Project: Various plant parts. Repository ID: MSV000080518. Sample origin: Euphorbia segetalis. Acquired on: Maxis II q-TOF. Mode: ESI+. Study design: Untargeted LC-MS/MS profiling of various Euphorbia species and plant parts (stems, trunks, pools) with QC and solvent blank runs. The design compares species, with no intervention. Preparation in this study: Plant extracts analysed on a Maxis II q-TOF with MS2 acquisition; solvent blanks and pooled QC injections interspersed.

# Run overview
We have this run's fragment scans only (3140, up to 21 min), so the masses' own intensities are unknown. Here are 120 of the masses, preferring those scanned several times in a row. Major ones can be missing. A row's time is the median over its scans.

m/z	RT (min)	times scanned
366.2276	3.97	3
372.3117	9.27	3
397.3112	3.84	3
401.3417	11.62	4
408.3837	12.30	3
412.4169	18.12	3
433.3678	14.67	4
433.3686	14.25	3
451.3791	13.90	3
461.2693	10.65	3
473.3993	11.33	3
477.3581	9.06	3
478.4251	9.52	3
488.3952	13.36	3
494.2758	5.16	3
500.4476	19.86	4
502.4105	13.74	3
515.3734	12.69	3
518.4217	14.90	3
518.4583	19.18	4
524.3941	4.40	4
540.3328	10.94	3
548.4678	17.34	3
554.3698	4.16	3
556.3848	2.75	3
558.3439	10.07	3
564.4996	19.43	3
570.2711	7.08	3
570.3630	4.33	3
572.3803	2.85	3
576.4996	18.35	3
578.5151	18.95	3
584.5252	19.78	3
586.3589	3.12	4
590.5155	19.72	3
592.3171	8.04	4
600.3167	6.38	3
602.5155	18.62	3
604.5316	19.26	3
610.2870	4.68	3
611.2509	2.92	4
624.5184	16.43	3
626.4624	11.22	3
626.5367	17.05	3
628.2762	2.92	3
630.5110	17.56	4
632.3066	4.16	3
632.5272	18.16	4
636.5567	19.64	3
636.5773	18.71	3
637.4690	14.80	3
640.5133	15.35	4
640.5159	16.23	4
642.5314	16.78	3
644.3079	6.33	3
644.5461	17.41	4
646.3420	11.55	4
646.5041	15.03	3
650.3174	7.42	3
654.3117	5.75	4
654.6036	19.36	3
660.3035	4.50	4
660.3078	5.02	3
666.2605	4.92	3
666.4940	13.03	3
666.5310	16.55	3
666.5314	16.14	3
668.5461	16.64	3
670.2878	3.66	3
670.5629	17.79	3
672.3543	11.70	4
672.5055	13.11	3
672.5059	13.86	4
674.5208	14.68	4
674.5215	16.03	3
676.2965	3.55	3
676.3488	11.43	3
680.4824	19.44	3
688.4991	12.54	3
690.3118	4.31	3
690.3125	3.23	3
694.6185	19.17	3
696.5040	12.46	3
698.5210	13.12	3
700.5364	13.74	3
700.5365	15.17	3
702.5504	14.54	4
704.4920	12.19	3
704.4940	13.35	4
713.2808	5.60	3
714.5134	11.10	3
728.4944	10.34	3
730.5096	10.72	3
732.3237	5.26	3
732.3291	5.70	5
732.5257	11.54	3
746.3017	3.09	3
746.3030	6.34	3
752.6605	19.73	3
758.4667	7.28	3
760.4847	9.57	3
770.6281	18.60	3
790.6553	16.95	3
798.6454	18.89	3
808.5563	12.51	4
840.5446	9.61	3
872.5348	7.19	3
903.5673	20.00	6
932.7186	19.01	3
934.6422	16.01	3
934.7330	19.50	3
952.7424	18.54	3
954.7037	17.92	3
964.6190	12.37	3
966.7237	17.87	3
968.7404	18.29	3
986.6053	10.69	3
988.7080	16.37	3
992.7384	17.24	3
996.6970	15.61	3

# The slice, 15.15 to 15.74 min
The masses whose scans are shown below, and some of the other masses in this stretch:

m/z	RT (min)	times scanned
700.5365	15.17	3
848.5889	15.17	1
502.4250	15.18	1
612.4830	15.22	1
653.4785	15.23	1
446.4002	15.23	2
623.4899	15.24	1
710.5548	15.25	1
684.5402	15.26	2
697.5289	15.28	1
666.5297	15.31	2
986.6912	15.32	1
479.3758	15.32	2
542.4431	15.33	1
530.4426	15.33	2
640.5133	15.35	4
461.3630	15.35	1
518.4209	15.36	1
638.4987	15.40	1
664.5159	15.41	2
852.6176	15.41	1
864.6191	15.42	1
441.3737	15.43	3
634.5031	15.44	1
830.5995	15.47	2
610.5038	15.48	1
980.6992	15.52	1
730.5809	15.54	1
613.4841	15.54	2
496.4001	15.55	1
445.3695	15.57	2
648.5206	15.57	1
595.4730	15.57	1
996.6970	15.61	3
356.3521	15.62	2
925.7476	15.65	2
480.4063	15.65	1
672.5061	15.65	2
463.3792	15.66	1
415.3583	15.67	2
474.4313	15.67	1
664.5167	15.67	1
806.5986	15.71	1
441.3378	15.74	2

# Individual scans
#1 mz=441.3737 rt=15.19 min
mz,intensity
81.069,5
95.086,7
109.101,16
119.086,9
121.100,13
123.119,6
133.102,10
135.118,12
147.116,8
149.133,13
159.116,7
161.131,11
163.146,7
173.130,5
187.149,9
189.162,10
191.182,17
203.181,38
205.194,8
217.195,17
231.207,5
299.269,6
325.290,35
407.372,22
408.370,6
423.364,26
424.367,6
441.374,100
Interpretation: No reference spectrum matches. No confident formula. By mass alone: 159.116 C12H15+, 149.133 C11H17+, 147.116 C11H15+, 109.101 C8H13+, 95.086 C7H11+, 81.069 C6H9+.

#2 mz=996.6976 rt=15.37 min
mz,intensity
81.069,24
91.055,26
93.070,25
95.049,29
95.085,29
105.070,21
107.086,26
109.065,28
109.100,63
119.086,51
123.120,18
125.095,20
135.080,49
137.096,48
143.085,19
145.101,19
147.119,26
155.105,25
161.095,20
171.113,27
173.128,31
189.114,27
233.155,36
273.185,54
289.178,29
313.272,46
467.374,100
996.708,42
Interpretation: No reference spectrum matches. No confident formula. By mass alone: 145.101 C11H13+, 143.085 C11H11+, 135.080 C9H11O+, 119.086 C9H11+, 109.100 C8H13+, 109.065 C7H9O+, 107.086 C8H11+, 105.070 C8H9+, 95.085 C7H11+, 95.049 C6H7O+, 93.070 C7H9+, 81.069 C6H9+.

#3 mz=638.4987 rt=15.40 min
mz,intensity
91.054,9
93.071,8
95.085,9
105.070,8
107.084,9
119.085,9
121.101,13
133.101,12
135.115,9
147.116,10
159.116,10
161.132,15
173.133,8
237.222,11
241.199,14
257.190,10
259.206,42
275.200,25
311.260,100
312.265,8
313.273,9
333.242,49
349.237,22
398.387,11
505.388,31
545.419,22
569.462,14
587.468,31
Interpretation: The ion is C37H68NO7+. Confidence 0.91.
Fragment ions: 91.054 = C7H7+; 95.085 = C7H11+; 105.070 = C8H9+; 107.084 = C8H11+; 119.085 = C9H11+; 147.116 = C11H15+; 159.116 = C12H15+; 161.132 = C12H17+; 237.222 = C16H29O+; 257.190 = C18H25O+; 259.206 = C18H27O+; 275.200 = C18H27O2+; 311.260 = C22H33N+•; 313.273 = C19H37O3+; 333.242 = C21H33O3+; 349.237 = C21H33O4+; 505.388 = C31H53O5+; 545.419 = C34H57O5+

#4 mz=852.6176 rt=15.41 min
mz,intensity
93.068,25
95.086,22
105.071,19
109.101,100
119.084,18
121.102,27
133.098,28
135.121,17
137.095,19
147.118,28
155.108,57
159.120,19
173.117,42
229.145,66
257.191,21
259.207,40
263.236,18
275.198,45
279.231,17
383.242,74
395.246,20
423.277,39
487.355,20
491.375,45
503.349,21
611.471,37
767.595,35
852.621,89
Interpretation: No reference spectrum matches. No confident formula. By mass alone: 173.117 C9H17O3+, 109.101 C8H13+, 95.086 C7H11+.

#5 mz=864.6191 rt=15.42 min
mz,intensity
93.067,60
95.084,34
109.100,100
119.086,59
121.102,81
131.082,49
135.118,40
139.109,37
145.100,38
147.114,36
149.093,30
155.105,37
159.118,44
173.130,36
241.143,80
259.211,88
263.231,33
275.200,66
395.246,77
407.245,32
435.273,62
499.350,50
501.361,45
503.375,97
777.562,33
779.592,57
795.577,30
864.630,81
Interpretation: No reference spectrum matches. No confident formula. By mass alone: 145.100 C11H13+, 131.082 C5H11N2O2+, 109.100 C8H13+.

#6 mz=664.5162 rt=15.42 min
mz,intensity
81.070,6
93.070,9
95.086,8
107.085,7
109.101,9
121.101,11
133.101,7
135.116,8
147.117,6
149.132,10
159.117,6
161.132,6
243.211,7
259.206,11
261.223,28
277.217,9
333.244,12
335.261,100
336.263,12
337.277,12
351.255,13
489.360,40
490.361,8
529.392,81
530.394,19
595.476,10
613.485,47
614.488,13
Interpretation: Ion formula probably C39H70NO7+.

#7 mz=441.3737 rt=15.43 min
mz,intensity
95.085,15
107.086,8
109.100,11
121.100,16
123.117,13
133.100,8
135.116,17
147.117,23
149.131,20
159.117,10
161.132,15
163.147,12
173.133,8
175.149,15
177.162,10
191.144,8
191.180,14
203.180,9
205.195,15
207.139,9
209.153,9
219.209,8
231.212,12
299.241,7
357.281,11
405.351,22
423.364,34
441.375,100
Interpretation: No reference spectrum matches. No confident formula. Mass differences fit 2 H2O to 405.351. By mass alone: 173.133 C13H17+, 163.147 C12H19+, 161.132 C12H17+, 159.117 C12H15+, 149.131 C11H17+, 123.117 C9H15+, 107.086 C8H11+, 95.085 C7H11+.

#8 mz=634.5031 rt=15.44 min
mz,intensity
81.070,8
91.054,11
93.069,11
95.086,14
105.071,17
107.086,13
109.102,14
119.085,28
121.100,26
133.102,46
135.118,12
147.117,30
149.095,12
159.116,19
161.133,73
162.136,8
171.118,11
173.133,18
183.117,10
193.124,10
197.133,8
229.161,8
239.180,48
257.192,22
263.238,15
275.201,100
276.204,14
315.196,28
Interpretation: Ion C38H68NO6+, likely [M+NH4]+ of C38H64O6; structure open. A better scan would help confirm this. Confidence 0.79.
Fragment ions: 81.070 = C6H9+; 91.054 = C7H7+; 93.069 = C7H9+; 95.086 = C7H11+; 107.086 = C8H11+; 109.102 = C8H13+; 119.085 = C9H11+; 147.117 = C11H15+; 149.095 = C10H13O+; 159.116 = C12H15+; 161.133 = C12H17+; 173.133 = C13H17+; 197.133 = C15H17+; 315.196 = C20H27O3+

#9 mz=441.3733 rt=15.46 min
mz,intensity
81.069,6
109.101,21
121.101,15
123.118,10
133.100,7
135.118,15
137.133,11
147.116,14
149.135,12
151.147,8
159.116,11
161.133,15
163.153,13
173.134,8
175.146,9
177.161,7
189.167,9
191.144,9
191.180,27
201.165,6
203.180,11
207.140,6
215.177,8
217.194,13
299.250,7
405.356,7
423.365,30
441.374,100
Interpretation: The ion is C30H49O2+.

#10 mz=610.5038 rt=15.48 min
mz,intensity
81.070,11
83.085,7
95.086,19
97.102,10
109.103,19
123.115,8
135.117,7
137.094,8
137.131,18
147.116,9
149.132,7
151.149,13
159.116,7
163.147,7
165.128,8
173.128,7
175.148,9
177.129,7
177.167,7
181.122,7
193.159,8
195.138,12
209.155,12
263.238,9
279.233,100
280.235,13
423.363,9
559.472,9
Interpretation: Ion formula probably C36H68NO6+.

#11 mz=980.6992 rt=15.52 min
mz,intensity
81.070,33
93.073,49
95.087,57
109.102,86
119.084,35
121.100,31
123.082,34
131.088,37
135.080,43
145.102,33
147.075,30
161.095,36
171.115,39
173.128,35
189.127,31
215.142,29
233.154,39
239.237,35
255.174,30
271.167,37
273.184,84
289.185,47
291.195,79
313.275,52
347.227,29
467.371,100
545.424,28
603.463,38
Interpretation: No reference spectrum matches. No confident formula. By mass alone: 173.128 C8H17N2O2+, 147.075 C5H11N2O3+, 109.102 C8H13+, 81.070 C6H9+.

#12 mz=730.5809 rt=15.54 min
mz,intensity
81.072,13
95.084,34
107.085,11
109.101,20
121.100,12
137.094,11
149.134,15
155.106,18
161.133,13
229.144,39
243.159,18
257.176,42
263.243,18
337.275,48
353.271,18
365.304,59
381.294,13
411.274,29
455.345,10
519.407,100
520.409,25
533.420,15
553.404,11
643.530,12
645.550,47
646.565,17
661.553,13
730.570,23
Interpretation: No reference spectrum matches. No confident formula. By mass alone: 161.133 C12H17+, 109.101 C8H13+, 107.085 C8H11+.

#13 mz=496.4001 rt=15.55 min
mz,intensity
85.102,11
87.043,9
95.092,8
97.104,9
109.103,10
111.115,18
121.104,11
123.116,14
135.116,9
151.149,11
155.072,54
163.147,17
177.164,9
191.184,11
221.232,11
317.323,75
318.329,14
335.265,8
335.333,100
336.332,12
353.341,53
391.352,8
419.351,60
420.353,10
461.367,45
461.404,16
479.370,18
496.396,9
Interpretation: Ion formula probably C29H54NO5+. A better scan would help confirm this.

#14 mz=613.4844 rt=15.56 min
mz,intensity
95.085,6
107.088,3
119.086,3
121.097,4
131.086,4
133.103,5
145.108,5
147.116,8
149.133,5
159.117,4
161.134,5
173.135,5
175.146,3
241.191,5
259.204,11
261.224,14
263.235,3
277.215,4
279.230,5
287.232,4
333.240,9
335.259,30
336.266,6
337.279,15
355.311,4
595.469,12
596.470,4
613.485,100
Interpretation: The ion is C39H65O5+. A better scan would help confirm this.

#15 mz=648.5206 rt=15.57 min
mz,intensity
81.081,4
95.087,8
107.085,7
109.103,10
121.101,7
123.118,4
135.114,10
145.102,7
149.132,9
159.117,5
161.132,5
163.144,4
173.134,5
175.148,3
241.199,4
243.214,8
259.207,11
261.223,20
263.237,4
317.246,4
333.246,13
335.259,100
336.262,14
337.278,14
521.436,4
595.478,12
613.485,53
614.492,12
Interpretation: Ion formula probably C39H70NO6+. A better scan would help confirm this. Confidence 0.77.
Fragment ions: 107.085 = C8H11+; 145.102 = C11H13+; 149.132 = C11H17+; 159.117 = C12H15+; 161.132 = C12H17+; 263.237 = C18H31O+; 333.246 = C24H31N+•; 335.259 = C24H33N+•; 521.436 = C36H57O2+; 595.478 = C35H65NO6+•; 614.492 = C39H66O5+•

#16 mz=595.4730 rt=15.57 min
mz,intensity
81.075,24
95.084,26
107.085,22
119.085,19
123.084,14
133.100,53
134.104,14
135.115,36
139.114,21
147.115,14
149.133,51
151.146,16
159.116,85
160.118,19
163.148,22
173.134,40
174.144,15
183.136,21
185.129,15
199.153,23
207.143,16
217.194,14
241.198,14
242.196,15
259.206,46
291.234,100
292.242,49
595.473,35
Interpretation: Ion formula probably C39H63O4+.

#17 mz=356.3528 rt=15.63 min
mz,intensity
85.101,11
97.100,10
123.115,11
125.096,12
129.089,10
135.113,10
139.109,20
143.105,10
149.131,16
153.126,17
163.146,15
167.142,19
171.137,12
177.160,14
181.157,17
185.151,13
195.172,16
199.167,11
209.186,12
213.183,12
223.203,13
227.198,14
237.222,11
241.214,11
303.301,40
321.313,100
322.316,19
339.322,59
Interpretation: The ion is C22H46NO2+. A better scan would help confirm this.

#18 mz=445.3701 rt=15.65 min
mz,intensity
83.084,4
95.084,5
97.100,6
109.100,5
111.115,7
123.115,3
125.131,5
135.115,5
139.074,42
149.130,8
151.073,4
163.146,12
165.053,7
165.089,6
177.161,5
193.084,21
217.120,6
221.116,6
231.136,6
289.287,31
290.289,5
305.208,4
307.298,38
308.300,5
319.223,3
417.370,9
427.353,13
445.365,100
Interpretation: Ion formula probably C29H49O3+. A better scan would help confirm this.

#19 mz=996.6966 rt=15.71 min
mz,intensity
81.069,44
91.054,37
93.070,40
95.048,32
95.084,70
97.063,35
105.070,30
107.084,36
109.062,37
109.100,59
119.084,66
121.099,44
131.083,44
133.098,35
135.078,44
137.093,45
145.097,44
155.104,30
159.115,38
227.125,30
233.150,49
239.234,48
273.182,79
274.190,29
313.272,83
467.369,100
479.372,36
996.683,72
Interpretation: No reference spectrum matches. No confident formula. By mass alone: 105.070 C8H9+, 93.070 C7H9+, 91.054 C7H7+, 81.069 C6H9+.

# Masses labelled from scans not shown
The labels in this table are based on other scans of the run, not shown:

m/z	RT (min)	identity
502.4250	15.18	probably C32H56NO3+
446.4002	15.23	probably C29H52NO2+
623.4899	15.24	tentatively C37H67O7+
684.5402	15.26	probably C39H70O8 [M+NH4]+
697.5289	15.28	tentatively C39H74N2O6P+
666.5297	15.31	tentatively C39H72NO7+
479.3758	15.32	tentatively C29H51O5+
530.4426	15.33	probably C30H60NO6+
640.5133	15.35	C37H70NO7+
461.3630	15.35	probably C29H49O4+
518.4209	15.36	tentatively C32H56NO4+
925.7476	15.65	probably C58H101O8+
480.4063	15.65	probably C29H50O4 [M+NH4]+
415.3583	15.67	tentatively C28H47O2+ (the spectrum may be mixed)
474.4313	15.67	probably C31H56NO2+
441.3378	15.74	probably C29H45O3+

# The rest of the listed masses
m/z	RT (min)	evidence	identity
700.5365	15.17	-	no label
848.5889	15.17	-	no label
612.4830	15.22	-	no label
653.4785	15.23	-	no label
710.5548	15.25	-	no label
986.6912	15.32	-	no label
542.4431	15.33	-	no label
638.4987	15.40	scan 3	C37H68NO7+
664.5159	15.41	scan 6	tentatively C39H70NO7+
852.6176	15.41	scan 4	no label
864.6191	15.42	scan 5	no label
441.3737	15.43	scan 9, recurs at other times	probably C30H49O2+ (perhaps background, or a peak's tail)
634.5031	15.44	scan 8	probably C38H64O6 [M+NH4]+
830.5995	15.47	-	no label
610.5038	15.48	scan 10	tentatively C36H68NO6+
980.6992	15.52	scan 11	no label
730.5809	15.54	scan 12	no label
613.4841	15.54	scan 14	probably C39H65O5+
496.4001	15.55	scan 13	tentatively C29H54NO5+
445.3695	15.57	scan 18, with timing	probably [M+H-H2O]+ of the molecule that gives 480.4063 (C29H50O4)
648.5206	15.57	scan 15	tentatively C39H70NO6+
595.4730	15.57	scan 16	tentatively C39H63O4+
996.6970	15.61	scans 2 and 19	no label
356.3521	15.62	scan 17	probably C22H46NO2+
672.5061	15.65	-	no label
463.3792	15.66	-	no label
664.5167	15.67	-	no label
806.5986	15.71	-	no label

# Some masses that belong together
- At 15.65 min, 2 masses probably come from one molecule, C29H50O4: 480.4063 [M+NH4]+ and 445.3695 [M+H-H2O]+.